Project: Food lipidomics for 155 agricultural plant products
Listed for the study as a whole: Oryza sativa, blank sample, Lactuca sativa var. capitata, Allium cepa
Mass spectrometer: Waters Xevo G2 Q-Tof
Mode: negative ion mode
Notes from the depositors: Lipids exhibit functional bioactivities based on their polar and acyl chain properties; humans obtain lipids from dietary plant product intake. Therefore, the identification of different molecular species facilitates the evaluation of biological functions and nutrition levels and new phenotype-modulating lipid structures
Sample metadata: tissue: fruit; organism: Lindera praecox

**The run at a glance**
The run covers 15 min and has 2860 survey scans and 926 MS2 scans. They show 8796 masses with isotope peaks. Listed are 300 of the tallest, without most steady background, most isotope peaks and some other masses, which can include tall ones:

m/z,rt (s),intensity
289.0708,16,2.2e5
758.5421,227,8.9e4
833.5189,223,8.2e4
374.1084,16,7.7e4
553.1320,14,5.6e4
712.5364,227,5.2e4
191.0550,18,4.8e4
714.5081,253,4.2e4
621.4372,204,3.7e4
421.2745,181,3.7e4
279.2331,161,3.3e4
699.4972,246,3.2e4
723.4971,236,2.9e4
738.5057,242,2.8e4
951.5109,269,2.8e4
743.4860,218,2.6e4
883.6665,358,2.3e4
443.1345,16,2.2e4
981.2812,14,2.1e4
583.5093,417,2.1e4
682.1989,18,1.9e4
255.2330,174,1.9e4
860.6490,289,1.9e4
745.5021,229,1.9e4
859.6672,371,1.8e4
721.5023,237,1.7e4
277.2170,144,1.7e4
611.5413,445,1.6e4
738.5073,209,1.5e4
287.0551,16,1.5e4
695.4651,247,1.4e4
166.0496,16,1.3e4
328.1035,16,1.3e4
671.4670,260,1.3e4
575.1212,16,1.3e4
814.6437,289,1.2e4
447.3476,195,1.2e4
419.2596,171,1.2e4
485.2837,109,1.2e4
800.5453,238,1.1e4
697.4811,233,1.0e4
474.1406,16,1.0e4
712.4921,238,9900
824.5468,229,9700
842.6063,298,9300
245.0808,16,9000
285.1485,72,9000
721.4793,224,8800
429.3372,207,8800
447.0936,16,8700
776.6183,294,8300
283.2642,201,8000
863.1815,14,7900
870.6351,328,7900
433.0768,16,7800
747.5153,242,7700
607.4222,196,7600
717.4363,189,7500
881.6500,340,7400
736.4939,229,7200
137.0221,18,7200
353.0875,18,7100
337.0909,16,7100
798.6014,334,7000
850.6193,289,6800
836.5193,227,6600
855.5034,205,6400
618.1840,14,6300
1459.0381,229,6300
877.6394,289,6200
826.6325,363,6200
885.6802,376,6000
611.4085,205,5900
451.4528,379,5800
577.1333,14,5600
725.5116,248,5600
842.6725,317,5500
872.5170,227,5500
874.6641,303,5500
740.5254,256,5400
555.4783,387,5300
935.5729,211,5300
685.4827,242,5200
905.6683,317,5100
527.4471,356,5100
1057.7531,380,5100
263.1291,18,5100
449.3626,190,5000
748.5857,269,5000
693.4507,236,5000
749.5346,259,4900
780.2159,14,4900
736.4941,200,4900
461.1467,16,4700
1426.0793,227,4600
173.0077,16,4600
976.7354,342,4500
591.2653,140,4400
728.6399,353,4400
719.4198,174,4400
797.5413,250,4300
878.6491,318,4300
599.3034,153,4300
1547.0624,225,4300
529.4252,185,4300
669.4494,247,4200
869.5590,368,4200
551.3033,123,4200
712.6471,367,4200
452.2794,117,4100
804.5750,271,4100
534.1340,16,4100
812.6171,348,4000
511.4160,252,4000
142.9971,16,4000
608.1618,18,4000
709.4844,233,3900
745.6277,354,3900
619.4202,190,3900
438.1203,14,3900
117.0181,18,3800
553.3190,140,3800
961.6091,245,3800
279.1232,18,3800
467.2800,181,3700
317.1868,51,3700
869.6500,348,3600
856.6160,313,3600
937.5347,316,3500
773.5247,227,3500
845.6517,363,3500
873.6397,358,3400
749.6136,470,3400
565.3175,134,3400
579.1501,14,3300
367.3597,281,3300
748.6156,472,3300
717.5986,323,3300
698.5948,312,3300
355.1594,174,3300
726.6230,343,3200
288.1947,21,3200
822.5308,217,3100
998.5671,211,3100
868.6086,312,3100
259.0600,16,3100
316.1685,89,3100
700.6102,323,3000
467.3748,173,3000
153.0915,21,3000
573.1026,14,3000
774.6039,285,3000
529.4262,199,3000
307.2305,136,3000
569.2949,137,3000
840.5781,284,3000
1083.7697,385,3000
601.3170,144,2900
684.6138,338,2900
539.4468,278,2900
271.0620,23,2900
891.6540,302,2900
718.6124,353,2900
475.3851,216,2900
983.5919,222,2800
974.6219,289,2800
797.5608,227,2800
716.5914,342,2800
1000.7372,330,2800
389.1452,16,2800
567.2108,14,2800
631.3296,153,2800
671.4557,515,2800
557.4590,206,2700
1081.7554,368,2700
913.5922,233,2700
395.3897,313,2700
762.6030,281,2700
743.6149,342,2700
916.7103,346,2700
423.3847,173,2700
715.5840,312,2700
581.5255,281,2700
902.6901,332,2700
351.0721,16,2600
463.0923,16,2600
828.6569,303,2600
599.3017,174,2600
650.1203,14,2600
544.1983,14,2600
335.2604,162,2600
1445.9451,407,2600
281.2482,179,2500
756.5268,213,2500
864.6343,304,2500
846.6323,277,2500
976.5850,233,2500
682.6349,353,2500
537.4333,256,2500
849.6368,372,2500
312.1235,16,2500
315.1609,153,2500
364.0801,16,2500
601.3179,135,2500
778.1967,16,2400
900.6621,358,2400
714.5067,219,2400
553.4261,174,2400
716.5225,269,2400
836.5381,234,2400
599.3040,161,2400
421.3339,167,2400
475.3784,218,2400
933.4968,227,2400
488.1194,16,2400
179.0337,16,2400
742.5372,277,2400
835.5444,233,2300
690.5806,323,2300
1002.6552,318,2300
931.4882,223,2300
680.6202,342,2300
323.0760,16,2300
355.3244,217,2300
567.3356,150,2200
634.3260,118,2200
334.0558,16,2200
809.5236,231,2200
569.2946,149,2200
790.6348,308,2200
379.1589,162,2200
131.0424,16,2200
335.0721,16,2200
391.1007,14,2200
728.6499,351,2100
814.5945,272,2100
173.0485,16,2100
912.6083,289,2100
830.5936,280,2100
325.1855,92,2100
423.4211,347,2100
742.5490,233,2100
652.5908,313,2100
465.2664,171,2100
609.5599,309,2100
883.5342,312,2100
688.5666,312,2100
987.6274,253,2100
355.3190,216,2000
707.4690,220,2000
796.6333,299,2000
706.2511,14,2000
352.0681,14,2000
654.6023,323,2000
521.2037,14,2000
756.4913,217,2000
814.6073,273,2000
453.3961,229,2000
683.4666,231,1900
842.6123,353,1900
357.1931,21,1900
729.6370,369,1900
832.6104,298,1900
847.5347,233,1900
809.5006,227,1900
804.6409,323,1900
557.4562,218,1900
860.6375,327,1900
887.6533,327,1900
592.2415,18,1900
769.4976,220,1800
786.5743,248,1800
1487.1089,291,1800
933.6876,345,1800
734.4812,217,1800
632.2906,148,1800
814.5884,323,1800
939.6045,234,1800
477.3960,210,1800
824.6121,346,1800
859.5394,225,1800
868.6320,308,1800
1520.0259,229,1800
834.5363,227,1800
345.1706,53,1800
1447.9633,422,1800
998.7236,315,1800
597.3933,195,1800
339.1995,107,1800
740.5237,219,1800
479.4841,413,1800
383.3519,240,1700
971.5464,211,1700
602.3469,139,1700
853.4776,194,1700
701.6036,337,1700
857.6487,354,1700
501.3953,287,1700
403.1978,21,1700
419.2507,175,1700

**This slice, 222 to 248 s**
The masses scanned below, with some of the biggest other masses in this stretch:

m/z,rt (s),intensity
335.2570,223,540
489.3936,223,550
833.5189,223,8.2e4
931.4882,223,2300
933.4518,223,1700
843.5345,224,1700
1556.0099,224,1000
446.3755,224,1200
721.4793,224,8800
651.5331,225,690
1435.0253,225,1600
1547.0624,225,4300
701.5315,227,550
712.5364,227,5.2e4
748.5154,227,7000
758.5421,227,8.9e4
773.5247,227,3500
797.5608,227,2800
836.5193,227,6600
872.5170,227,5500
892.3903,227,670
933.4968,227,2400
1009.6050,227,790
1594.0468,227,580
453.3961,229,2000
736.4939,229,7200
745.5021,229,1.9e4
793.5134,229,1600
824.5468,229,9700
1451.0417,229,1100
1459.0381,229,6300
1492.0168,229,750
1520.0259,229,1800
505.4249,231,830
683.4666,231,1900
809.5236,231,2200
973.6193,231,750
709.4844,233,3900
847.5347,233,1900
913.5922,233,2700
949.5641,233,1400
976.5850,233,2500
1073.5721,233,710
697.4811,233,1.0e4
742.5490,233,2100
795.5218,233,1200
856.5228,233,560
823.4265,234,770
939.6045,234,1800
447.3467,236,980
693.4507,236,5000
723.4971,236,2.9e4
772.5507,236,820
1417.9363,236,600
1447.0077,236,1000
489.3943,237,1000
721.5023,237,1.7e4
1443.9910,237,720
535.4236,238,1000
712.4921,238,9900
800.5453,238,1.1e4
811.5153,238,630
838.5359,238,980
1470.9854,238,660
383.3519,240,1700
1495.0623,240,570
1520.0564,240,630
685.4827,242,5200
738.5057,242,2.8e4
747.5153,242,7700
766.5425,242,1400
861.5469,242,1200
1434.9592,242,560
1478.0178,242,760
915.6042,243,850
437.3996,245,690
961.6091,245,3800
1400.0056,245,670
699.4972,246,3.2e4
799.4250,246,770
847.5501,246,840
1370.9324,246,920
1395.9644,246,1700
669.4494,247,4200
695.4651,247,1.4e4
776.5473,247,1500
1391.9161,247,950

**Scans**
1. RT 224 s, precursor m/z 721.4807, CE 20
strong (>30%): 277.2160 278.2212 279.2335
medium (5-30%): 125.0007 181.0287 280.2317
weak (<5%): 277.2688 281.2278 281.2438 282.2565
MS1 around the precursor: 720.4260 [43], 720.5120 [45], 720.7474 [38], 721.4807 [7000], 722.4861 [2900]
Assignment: Likely formula C41H71O8P ([M-H]-, ion C41H70O8P-). (p = 0.91). Class: Glycerophospholipids.
Assigned peaks:
- 279.2335 C18H31O2-
- 277.2160 C18H29O2-
- 125.0007 C2H6O4P-

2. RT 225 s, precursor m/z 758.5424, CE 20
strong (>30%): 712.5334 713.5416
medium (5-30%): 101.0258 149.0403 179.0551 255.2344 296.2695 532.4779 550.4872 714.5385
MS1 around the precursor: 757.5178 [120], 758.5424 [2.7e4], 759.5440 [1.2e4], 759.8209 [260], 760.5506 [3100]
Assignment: Composition C41H76NO11-; not identified further. (p = 1.00). Class: Sphingolipids.
Assigned peaks:
- 713.5416 C40H75NO9-•
- 712.5334 C40H74NO9-
- 550.4872 C34H64NO4-
- 255.2344 C16H31O2-
- 179.0551 C6H11O6-

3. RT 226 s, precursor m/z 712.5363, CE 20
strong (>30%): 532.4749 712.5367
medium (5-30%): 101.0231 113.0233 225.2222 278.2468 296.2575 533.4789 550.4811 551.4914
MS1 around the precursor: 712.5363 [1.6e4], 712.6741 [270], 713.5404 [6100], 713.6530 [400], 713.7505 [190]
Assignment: Appears at about the same time as scan 2, and together they fit one molecule, C40H75NO9, as [M+HCOO]- there and [M-H]- here. So this ion is probably C40H74NO9-.
Assigned peaks:
- 712.5367 precursor
- 550.4811 C34H64NO4-
- 532.4749 C34H62NO3-
- 225.2222 C15H29O-

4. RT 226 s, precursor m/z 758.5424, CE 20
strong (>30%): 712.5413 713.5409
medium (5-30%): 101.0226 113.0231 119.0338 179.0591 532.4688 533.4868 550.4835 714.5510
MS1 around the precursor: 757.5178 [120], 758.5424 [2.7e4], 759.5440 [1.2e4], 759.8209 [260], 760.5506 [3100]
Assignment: Elutes with scan 3, and the two masses fit one molecule, C40H75NO9, as [M-H]- there and [M+HCOO]- here. Lipid HexCer 34:2;O3 (C40H75NO9, [M+HCOO]-), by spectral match. Belongs to hexosylceramide.
Assigned peaks:
- 714.5510 C40H76NO9-
- 713.5409 C40H75NO9-•
- 550.4835 C34H64NO4-
- 179.0591 C9H9NO3-•

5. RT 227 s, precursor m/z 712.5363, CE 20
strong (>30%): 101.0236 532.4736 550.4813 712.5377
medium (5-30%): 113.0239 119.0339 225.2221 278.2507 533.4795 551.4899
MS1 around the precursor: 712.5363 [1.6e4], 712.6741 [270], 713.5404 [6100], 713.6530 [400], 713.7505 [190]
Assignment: Comes out with scan 4, and the two masses fit one molecule, C40H75NO9, as [M+HCOO]- there and [M-H]- here. That would make the ion C40H74NO9-.
Assigned peaks:
- 712.5377 precursor
- 550.4813 C34H64NO4-
- 533.4795 C31H65O6-
- 532.4736 C34H62NO3-
- 225.2221 C15H29O-
- 113.0239 C5H5O3-
- 101.0236 C4H5O3-

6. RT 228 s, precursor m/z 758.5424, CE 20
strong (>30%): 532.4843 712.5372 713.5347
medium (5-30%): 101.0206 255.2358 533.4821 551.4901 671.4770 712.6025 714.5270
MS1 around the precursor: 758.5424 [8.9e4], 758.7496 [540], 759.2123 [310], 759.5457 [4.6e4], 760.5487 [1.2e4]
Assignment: Elutes with scan 3, and together they fit one molecule, C40H75NO9, as [M-H]- there and [M+HCOO]- here. So this ion is probably C41H76NO11-.
Assigned peaks:
- 712.5372 C40H74NO9-
- 532.4843 C35H64O3-•

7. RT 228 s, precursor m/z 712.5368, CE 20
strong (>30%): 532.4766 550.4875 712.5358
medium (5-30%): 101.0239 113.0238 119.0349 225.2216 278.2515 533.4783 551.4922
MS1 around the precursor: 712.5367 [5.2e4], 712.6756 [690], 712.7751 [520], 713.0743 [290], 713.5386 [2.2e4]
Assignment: Appears at about the same time as scan 4, and the two masses fit one molecule, C40H75NO9, as [M+HCOO]- there and [M-H]- here. So this ion is probably C40H74NO9-.
Assigned peaks:
- 712.5358 precursor
- 533.4783 C31H65O6-
- 532.4766 C34H62NO3-
- 225.2216 C15H29O-
- 119.0349 C4H7O4-
- 113.0238 C5H5O3-
- 101.0239 C4H5O3-

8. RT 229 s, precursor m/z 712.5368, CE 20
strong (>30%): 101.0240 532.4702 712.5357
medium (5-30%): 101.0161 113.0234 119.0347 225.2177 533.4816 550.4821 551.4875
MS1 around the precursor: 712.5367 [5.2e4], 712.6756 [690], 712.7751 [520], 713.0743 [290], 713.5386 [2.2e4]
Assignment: Comes out with scan 4, and the two masses fit one molecule, C40H75NO9, as [M+HCOO]- there and [M-H]- here. The ion is then C40H74NO9-.
Assigned peaks:
- 712.5357 precursor
- 550.4821 C34H64NO4-
- 119.0347 C4H7O4-
- 113.0234 C5H5O3-
- 101.0240 C4H5O3-

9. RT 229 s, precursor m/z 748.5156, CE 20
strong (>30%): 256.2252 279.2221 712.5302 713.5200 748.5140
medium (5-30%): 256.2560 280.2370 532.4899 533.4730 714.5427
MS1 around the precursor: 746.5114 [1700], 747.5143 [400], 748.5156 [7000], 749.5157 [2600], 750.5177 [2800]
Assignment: Composition C40H75ClNO9-; not identified further. Another ion of the same compound would help confirm this.

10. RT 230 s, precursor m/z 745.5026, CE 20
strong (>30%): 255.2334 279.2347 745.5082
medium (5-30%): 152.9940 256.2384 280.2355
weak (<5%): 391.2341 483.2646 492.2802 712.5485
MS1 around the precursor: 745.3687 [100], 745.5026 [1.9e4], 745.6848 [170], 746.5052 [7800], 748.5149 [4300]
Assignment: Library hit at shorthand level: PG 16:0_18:2 | C40H75O10P | [M-H]-. (phosphatidylglycerol (or its isomer BMP)).
Assigned peaks:
- 745.5082 precursor
- 255.2334 C16H31O2-

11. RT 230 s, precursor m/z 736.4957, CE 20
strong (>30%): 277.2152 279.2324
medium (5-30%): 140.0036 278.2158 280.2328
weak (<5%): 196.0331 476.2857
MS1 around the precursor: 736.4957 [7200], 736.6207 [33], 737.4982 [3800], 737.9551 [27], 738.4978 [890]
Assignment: Likely formula C41H72NO8P ([M-H]-, ion C41H71NO8P-). (p = 0.98). Class: Glycerophospholipids.
Assigned peaks:
- 279.2324 C18H31O2-

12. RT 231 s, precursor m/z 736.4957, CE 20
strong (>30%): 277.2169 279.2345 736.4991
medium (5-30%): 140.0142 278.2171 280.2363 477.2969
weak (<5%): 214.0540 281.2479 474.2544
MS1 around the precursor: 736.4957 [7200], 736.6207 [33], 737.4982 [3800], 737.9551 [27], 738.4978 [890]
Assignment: Lipid: PE 18:2_18:3 (C41H72NO8P, [M-H]-).
Assigned peaks:
- 736.4991 precursor
- 477.2969 C24H46O7P-
- 279.2345 C18H31O2-
- 277.2169 C18H29O2-

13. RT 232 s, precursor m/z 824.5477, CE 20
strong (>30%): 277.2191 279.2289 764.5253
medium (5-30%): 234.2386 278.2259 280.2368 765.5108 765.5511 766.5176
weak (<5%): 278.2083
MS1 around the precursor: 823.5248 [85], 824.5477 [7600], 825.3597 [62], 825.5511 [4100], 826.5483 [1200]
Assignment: Likely formula C44H78NO8P ([M+HCOO]-, ion C45H79NO10P-). (p = 0.96). Class: Glycerophospholipids.
Assigned peaks:
- 766.5176 C43H75O9P-•
- 765.5108 C43H74O9P-
- 764.5253 C43H75NO8P-

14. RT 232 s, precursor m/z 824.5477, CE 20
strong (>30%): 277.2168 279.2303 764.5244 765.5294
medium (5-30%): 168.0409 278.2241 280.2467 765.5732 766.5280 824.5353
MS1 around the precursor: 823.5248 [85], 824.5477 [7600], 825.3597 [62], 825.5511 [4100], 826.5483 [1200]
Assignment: Likely formula C44H78NO8P ([M+HCOO]-, ion C45H79NO10P-). (p = 0.98). Class: Glycerophospholipids.
Assigned peaks:
- 824.5353 precursor
- 765.5294 C43H76NO8P-•
- 764.5244 C43H75NO8P-
- 277.2168 C18H29O2-

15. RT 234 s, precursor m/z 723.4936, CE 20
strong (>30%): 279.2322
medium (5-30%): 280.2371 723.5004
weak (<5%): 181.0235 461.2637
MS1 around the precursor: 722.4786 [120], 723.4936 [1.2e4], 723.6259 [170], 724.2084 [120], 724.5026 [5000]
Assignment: [M-H]- of C41H73O8P: CCCCCC=CCC=CCCCCCCCC(=O)OCC(COP(=O)(O)OCC)OC(=O)CCCCCCCC=CCC=CCCCCC, or an isomer much like it. (p = 0.91). Class: Glycerophospholipids.
Assigned peaks:
- 723.5004 precursor
- 279.2322 C18H31O2-
Chance of each structure for C41H73O8P [M-H]-:
- CCCCCC=CCC=CCCCCCCCC(=O)OCC(COP(=O)(O)OCC)OC(=O)CCCCCCCC=CCC=CCCCCC, p=0.22
- CCC=CCC=CCC=CCCCCCCCCCC(=O)OC(COC(=O)CCCCCCCC=CCCCCCC)COP(=O)(O)OCC, p=0.08
- CCCCCC=CCC=CCCCCCCCC(=O)OCC(COP(=O)(O)OC)OC(=O)CCCCCCCC=CCC=CCCCCCC, p=0.05
- something else, p=0.65

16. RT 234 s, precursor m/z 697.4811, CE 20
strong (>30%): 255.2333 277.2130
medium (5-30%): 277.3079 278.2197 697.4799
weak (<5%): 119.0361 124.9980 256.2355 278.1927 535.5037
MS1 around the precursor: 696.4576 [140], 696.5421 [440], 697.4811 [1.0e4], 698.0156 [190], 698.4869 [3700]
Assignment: Tentative composition C39H70O8P-. Another ion of the same compound would help confirm this. Much of the strong signal is not assigned to this ion.

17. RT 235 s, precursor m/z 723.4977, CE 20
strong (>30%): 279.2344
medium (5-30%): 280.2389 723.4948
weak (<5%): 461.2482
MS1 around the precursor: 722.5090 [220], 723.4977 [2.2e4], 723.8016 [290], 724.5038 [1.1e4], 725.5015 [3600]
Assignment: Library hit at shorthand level: *OCC(COP(=O)(O)OCC)O* with * = 2 chains, 36:4 in total | C41H73O8P | [M-H]-.
Assigned peaks:
- 723.4948 precursor
- 279.2344 C18H31O2-

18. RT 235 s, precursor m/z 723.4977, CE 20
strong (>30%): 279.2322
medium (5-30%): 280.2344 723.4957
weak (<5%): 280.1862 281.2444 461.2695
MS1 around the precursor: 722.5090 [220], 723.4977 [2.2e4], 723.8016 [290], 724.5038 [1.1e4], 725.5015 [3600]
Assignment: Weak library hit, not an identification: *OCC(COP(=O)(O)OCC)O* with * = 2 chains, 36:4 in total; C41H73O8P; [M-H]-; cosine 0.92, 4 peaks. No formula scored well.

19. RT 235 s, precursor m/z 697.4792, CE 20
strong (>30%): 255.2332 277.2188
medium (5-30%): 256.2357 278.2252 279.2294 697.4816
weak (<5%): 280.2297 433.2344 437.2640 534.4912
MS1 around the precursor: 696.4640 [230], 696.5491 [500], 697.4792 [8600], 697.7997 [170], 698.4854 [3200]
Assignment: Likely formula C39H71O8P ([M-H]-, ion C39H70O8P-). (p = 0.98). Class: Glycerophospholipids.
Assigned peaks:
- 697.4816 precursor
- 433.2344 C21H38O7P-
- 278.2252 C18H30O2-•
- 277.2188 C18H29O2-
- 255.2332 C16H31O2-
Chance of each structure for C39H71O8P [M-H]-:
- CCCCCC=CCC=CCC=CCCCCC(=O)OC(COC(=O)CCCCCCCCCCCCCCC)COP(=O)(O)OCC (in silico), p=0.07
- CCC=CCC=CCC=CCCCCCCCC(=O)OC(COC(=O)CCCCCCCCCCCCCCCC)COP(=O)(O)OC, p=0.05
- CCC=CCC=CCC=CCCCCCCCC(=O)OCC(COP(=O)(O)OCC)OC(=O)CCCCCCCCCCCCCCC (in silico), p=0.04
- something else, p=0.84

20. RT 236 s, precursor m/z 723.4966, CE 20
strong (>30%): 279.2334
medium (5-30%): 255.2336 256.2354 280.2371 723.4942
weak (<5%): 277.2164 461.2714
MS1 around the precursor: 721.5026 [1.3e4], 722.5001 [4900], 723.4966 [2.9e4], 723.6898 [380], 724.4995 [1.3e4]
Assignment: Likely formula C41H73O8P ([M-H]-, ion C41H72O8P-). (p = 0.97). Class: Glycerophospholipids.
Assigned peaks:
- 723.4942 precursor
- 279.2334 C18H31O2-
- 255.2336 C16H31O2-
Chance of each structure for C41H73O8P [M-H]-:
- CCCCCC=CCC=CCCCCCCCC(=O)OCC(COP(=O)(O)OCC)OC(=O)CCCCCCCC=CCC=CCCCCC, p=0.14
- CCCCCC=CCC=CCC=CCC=CCCCC(=O)OC(COC(=O)CCCCCCCCCCCCCCC)COP(=O)(O)OCC, p=0.13
- CCCCCC=CCC=CCCCCCCCC(=O)OCC(COP(=O)(O)OC)OC(=O)CCCCCCCC=CCC=CCCCCCC, p=0.04
- something else, p=0.69

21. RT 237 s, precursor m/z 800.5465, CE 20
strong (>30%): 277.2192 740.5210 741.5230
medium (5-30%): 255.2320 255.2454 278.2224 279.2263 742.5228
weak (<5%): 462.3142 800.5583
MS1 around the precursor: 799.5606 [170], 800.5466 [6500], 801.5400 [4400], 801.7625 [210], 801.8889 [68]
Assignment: Lipid: PC 16:0_18:3 (C42H78NO8P, [M+HCOO]-).
Assigned peaks:
- 740.5210 C41H75NO8P-
- 462.3142 C27H45NO3P-
- 255.2320 C16H31O2-

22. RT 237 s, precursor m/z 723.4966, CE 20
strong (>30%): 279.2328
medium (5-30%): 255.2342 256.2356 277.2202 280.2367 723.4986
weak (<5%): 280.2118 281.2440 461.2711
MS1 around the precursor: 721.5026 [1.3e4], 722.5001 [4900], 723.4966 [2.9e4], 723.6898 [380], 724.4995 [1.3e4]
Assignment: Likely formula C41H73O8P ([M-H]-, ion C41H72O8P-). (p = 0.98). Class: Glycerophospholipids.
Assigned peaks:
- 723.4986 precursor
- 279.2328 C18H31O2-
- 255.2342 C16H31O2-
Chance of each structure for C41H73O8P [M-H]-:
- CCCCCC=CCC=CCCCCCCCC(=O)OCC(COP(=O)(O)OCC)OC(=O)CCCCCCCC=CCC=CCCCCC, p=0.14
- CCCCCC=CCC=CCC=CCC=CCCCC(=O)OC(COC(=O)CCCCCCCCCCCCCCC)COP(=O)(O)OCC, p=0.13
- CCCCCC=CCC=CCCCCCCCC(=O)OCC(COP(=O)(O)OC)OC(=O)CCCCCCCC=CCC=CCCCCCC, p=0.04
- something else, p=0.69

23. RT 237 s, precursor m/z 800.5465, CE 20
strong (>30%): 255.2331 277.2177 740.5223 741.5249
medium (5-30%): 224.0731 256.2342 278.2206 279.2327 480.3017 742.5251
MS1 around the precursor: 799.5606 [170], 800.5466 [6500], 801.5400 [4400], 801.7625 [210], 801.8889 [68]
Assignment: [M+HCOO]- of PC 16:0_18:3, C42H78NO8P (rule-based lipid annotation).
Assigned peaks:
- 740.5223 C41H75NO8P-
- 480.3017 C27H45O5P-•
- 279.2327 C18H31O2-
- 277.2177 C18H29O2-
- 255.2331 C16H31O2-

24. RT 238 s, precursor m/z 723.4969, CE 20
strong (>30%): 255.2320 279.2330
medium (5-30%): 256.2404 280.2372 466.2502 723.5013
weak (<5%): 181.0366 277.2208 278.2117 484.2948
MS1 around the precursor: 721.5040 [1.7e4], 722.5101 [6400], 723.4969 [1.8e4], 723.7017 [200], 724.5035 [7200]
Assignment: Likely formula C41H73O8P ([M-H]-, ion C41H72O8P-). (p = 0.97). Class: Glycerophospholipids.
Assigned peaks:
- 723.5013 precursor
- 279.2330 C18H31O2-
- 255.2320 C16H31O2-
Chance of each structure for C41H73O8P [M-H]-:
- CCCCCC=CCC=CCCCCCCCC(=O)OCC(COP(=O)(O)OCC)OC(=O)CCCCCCCC=CCC=CCCCCC, p=0.14
- CCCCCC=CCC=CCC=CCC=CCCCC(=O)OC(COC(=O)CCCCCCCCCCCCCCC)COP(=O)(O)OCC, p=0.13
- CCCCCC=CCC=CCCCCCCCC(=O)OCC(COP(=O)(O)OC)OC(=O)CCCCCCCC=CCC=CCCCCCC, p=0.04
- something else, p=0.69

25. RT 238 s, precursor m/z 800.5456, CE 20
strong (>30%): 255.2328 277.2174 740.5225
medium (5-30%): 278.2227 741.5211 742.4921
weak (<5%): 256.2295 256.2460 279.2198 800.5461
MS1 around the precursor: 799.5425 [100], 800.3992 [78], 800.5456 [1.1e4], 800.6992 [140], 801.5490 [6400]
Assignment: Fragments are those of a phosphatidylcholine. Mass fits PC 16:0_18:3, C42H78NO8P, as [M+HCOO]-.
Assigned peaks:
- 800.5461 precursor
- 740.5225 C41H75NO8P-
- 277.2174 C18H29O2-
- 256.2295 C15H30NO2-
- 255.2328 C16H31O2-

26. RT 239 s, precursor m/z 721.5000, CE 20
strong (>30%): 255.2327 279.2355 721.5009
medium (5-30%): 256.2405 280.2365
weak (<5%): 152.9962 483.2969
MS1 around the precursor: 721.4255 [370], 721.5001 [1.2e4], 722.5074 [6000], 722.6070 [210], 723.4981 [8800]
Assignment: Fragments are those of a phosphatidylglycerol (or its isomer BMP). Mass fits PG 16:0_16:0, C38H75O10P, as [M-H]-. The spectrum gives chain length, not branching or attachment site.
Assigned peaks:
- 721.5009 precursor
- 255.2327 C16H31O2-

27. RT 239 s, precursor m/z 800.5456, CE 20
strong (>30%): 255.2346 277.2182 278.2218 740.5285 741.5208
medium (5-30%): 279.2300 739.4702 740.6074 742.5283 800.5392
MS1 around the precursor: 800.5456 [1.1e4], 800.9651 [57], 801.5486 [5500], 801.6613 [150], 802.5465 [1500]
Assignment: The fragments point to phosphatidylcholine: PC 16:0_18:3, C42H78NO8P, [M+HCOO]-.
Assigned peaks:
- 800.5392 precursor
- 277.2182 C18H29O2-

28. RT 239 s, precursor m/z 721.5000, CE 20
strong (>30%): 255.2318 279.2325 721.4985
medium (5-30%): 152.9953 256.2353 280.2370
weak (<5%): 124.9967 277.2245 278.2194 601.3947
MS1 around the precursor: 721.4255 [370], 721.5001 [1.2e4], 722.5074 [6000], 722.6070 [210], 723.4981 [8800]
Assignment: Fragments are those of a phosphatidylglycerol (or its isomer BMP). Mass fits PG 16:0_16:0, C38H75O10P, as [M-H]-.
Assigned peaks:
- 721.4985 precursor
- 279.2325 C18H31O2-
- 255.2318 C16H31O2-
- 152.9953 C3H6O5P-

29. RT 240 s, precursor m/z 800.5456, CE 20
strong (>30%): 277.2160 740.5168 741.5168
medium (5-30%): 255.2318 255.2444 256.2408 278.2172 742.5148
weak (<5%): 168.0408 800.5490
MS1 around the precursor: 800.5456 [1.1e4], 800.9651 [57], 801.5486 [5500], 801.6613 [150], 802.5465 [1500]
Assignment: Level 3: PC 16:0_18:3 | C42H78NO8P | [M+HCOO]-. Chain lengths come from the fragments; sn-positions and double-bond positions are open.
Assigned peaks:
- 800.5490 precursor
- 742.5148 C41H75O9P-•
- 277.2160 C18H29O2-
- 255.2318 C16H31O2-

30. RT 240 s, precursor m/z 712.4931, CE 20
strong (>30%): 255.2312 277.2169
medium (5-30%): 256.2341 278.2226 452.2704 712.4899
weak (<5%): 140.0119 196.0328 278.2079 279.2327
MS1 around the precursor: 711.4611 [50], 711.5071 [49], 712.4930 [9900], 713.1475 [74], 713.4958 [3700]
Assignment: Fragments are those of a phosphatidylethanolamine. Mass fits PE 16:0_18:3, C39H72NO8P, as [M-H]-.
Assigned peaks:
- 712.4899 precursor
- 277.2169 C18H29O2-
- 140.0119 C2H7NO4P-

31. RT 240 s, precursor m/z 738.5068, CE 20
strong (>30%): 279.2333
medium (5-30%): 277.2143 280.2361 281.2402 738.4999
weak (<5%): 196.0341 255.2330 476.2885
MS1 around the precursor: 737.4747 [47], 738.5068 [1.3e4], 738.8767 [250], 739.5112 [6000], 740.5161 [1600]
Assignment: Likely formula C41H74NO8P ([M-H]-, ion C41H73NO8P-). (p = 1.00). Class: Glycerophospholipids.
Assigned peaks:
- 738.4999 precursor
- 279.2333 C18H31O2-

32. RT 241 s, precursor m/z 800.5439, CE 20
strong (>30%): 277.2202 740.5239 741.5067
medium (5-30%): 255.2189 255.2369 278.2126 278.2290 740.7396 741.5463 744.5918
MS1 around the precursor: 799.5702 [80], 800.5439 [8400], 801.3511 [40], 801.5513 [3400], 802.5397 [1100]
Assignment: Composition C43H79NO10P-; not identified further. A better scan would help confirm this.

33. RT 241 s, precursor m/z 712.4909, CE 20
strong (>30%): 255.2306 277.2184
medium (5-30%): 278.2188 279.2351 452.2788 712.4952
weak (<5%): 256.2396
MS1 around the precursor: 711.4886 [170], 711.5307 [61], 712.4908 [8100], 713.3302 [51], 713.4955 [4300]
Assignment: Likely formula C39H72NO8P ([M-H]-, ion C39H71NO8P-). (p = 1.00). Class: Glycerophospholipids.
Assigned peaks:
- 712.4952 precursor
- 452.2788 C21H43NO7P-
- 277.2184 C18H29O2-

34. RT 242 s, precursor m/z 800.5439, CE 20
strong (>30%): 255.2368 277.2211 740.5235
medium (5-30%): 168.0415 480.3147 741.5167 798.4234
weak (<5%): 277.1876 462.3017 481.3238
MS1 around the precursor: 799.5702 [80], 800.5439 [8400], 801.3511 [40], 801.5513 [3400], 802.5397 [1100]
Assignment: Composition C43H79NO10P-; not identified further. A better scan would help confirm this. Much of the strong signal is not assigned to this ion.

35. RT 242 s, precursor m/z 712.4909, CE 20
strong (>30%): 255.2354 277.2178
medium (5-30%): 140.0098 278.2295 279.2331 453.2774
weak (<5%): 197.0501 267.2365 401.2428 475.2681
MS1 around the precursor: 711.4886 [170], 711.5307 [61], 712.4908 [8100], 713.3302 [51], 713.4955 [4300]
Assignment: Likely formula C39H72NO8P ([M-H]-, ion C39H71NO8P-). (p = 0.94). Class: Glycerophospholipids.
Assigned peaks:
- 453.2774 C25H42O5P-
- 279.2331 C18H31O2-
- 277.2178 C18H29O2-

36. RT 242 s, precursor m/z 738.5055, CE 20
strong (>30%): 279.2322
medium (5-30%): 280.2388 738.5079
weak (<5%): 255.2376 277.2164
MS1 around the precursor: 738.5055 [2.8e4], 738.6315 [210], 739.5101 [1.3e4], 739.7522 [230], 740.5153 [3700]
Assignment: Lipid: PE 18:2_18:2 (C41H74NO8P, [M-H]-).
Assigned peaks:
- 738.5079 precursor
- 279.2322 C18H31O2-
- 277.2164 C18H29O2-

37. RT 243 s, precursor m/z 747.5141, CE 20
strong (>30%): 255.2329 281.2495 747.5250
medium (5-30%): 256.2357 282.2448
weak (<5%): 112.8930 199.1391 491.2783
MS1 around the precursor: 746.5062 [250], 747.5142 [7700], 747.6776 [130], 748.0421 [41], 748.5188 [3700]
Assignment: phosphatidylglycerol (or its isomer BMP); PG 16:0_18:1; C40H77O10P; [M-H]-.
Assigned peaks:
- 747.5250 precursor
- 281.2495 C18H33O2-
- 255.2329 C16H31O2-

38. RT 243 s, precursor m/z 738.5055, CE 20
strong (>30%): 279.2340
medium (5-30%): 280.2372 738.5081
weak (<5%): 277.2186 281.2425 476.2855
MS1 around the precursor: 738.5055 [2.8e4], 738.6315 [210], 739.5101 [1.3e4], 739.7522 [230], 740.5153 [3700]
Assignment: [M-H]- of PE 18:2_18:2, C41H74NO8P (rule-based lipid annotation).
Assigned peaks:
- 738.5081 precursor
- 279.2340 C18H31O2-
- 277.2186 C18H29O2-

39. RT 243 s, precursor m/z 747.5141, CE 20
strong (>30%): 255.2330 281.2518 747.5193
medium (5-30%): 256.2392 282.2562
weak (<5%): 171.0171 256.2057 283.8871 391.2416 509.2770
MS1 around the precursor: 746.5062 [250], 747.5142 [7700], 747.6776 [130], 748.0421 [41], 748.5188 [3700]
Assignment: Tentative composition C40H76O10P-.
Assigned peaks:
- 747.5193 precursor
- 255.2330 C16H31O2-

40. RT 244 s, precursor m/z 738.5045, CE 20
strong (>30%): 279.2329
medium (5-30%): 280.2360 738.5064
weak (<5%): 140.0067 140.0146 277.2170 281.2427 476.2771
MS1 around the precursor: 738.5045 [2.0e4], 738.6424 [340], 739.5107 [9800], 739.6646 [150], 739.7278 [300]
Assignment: Likely formula C41H74NO8P ([M-H]-, ion C41H73NO8P-). (p = 1.00). Class: Glycerophospholipids.
Assigned peaks:
- 738.5064 precursor
- 279.2329 C18H31O2-
- 277.2170 C18H29O2-

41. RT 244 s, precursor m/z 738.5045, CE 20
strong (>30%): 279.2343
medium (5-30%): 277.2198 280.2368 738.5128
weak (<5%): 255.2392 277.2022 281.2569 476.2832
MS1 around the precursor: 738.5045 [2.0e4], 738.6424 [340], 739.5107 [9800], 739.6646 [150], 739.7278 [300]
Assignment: phosphatidylethanolamine; PE 18:2_18:2; C41H74NO8P; [M-H]-.
Assigned peaks:
- 738.5128 precursor
- 279.2343 C18H31O2-
- 277.2022 C14H29O5-

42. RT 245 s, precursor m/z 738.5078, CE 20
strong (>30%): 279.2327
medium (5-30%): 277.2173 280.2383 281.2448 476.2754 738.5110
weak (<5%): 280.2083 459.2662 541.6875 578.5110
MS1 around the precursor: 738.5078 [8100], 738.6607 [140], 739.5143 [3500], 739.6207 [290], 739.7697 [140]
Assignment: Likely formula C41H74NO8P ([M-H]-, ion C41H73NO8P-). (p = 0.98). Class: Glycerophospholipids.
Assigned peaks:
- 738.5110 precursor
- 476.2754 C23H43NO7P-
- 280.2083 C20H26N-
- 279.2327 C18H31O2-
- 277.2173 C18H29O2-

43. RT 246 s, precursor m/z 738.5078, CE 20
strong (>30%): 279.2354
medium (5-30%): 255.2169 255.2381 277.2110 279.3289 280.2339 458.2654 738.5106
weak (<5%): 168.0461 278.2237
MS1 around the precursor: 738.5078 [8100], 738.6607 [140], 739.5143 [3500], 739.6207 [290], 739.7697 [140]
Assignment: Lipid: PE 18:2_18:2 (C41H74NO8P, [M-H]-).
Assigned peaks:
- 738.5106 precursor
- 458.2654 C23H41NO6P-

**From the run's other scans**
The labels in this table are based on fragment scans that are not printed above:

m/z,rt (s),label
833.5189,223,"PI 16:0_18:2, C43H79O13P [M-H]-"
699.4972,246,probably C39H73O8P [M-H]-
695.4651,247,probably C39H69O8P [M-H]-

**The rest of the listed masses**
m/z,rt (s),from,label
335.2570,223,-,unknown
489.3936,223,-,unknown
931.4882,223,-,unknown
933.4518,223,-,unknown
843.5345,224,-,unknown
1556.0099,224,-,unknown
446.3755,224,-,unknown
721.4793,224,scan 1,probably C41H71O8P [M-H]-
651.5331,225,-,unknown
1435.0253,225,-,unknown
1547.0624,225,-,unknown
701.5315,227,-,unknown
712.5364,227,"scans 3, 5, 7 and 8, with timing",probably [M-H]- of the molecule that gives 758.5421 (putatively HexCer 34:2;O3)
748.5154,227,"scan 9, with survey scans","probably an isotope peak of 745.5021, and not the ion that its scan alone suggests"
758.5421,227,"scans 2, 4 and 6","putatively HexCer 34:2;O3, C40H75NO9 [M+HCOO]-"
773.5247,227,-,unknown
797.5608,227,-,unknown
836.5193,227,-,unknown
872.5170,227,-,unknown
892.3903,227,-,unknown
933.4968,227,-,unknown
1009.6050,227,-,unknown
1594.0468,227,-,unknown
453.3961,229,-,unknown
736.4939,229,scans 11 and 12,"PE 18:2_18:3, C41H72NO8P [M-H]-"
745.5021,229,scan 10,"putatively PG 16:0_18:2 or its isomer BMP, C40H75O10P [M-H]-"
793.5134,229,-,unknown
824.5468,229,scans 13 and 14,probably C44H78NO8P [M+HCOO]-
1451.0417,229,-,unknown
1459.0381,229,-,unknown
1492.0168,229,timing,probably [2M-H]- of the molecule that gives 745.5021 (putatively PG 16:0_18:2 or its isomer BMP)
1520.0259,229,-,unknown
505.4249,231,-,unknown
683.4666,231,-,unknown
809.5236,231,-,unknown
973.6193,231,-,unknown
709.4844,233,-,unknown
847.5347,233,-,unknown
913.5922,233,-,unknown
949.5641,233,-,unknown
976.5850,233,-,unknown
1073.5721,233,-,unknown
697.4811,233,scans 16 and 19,probably C39H71O8P [M-H]-
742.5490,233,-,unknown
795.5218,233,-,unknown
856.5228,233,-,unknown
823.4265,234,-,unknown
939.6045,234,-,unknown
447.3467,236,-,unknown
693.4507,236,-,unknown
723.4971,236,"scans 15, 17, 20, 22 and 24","CCCCCC=CCC=CCCCCCCCC(=O)OCC(COP(=O)(O)OCC)OC(=O)CCCCCCCC=CCC=CCCCCC or an isomer, C41H73O8P [M-H]-"
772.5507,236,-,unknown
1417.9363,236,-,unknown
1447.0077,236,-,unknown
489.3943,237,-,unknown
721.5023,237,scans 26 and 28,"PG 16:0_16:0 or its isomer BMP, C38H75O10P [M-H]-"
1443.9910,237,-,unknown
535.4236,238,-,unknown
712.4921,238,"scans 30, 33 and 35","PE 16:0_18:3, C39H72NO8P [M-H]-"
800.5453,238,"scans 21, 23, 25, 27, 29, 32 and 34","PC 16:0_18:3, C42H78NO8P [M+HCOO]-"
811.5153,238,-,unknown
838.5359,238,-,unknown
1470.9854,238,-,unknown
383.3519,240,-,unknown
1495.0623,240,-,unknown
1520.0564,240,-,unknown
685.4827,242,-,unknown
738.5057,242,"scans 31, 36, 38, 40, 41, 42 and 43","PE 18:2_18:2, C41H74NO8P [M-H]-"
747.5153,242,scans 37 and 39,"PG 16:0_18:1 or its isomer BMP, C40H77O10P [M-H]-"
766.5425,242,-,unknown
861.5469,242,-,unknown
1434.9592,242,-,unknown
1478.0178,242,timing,probably [2M-H]- of the molecule that gives 738.5057 (PE 18:2_18:2)
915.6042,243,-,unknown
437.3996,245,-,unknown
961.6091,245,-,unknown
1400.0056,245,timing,probably [2M-H]- of the molecule that gives 699.4972 (C39H73O8P)
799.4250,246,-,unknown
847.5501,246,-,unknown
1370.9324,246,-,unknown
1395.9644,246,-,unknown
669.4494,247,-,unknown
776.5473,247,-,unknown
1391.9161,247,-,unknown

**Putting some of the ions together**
- At 227 s, 2 masses probably come from one molecule, putatively HexCer 34:2;O3 (C40H75NO9): 758.5421 [M+HCOO]- and 712.5364 [M-H]-.
- At 229 s, 2 masses probably come from one molecule, putatively PG 16:0_18:2 or its isomer BMP (C40H75O10P): 745.5021 [M-H]- and 1492.0168 [2M-H]-.
- At 242 s, 2 masses probably come from one molecule, PE 18:2_18:2 (C41H74NO8P): 738.5057 [M-H]- and 1478.0178 [2M-H]-.
- At 246 s, 2 masses probably come from one molecule, C39H73O8P: 699.4972 [M-H]- and 1400.0056 [2M-H]-.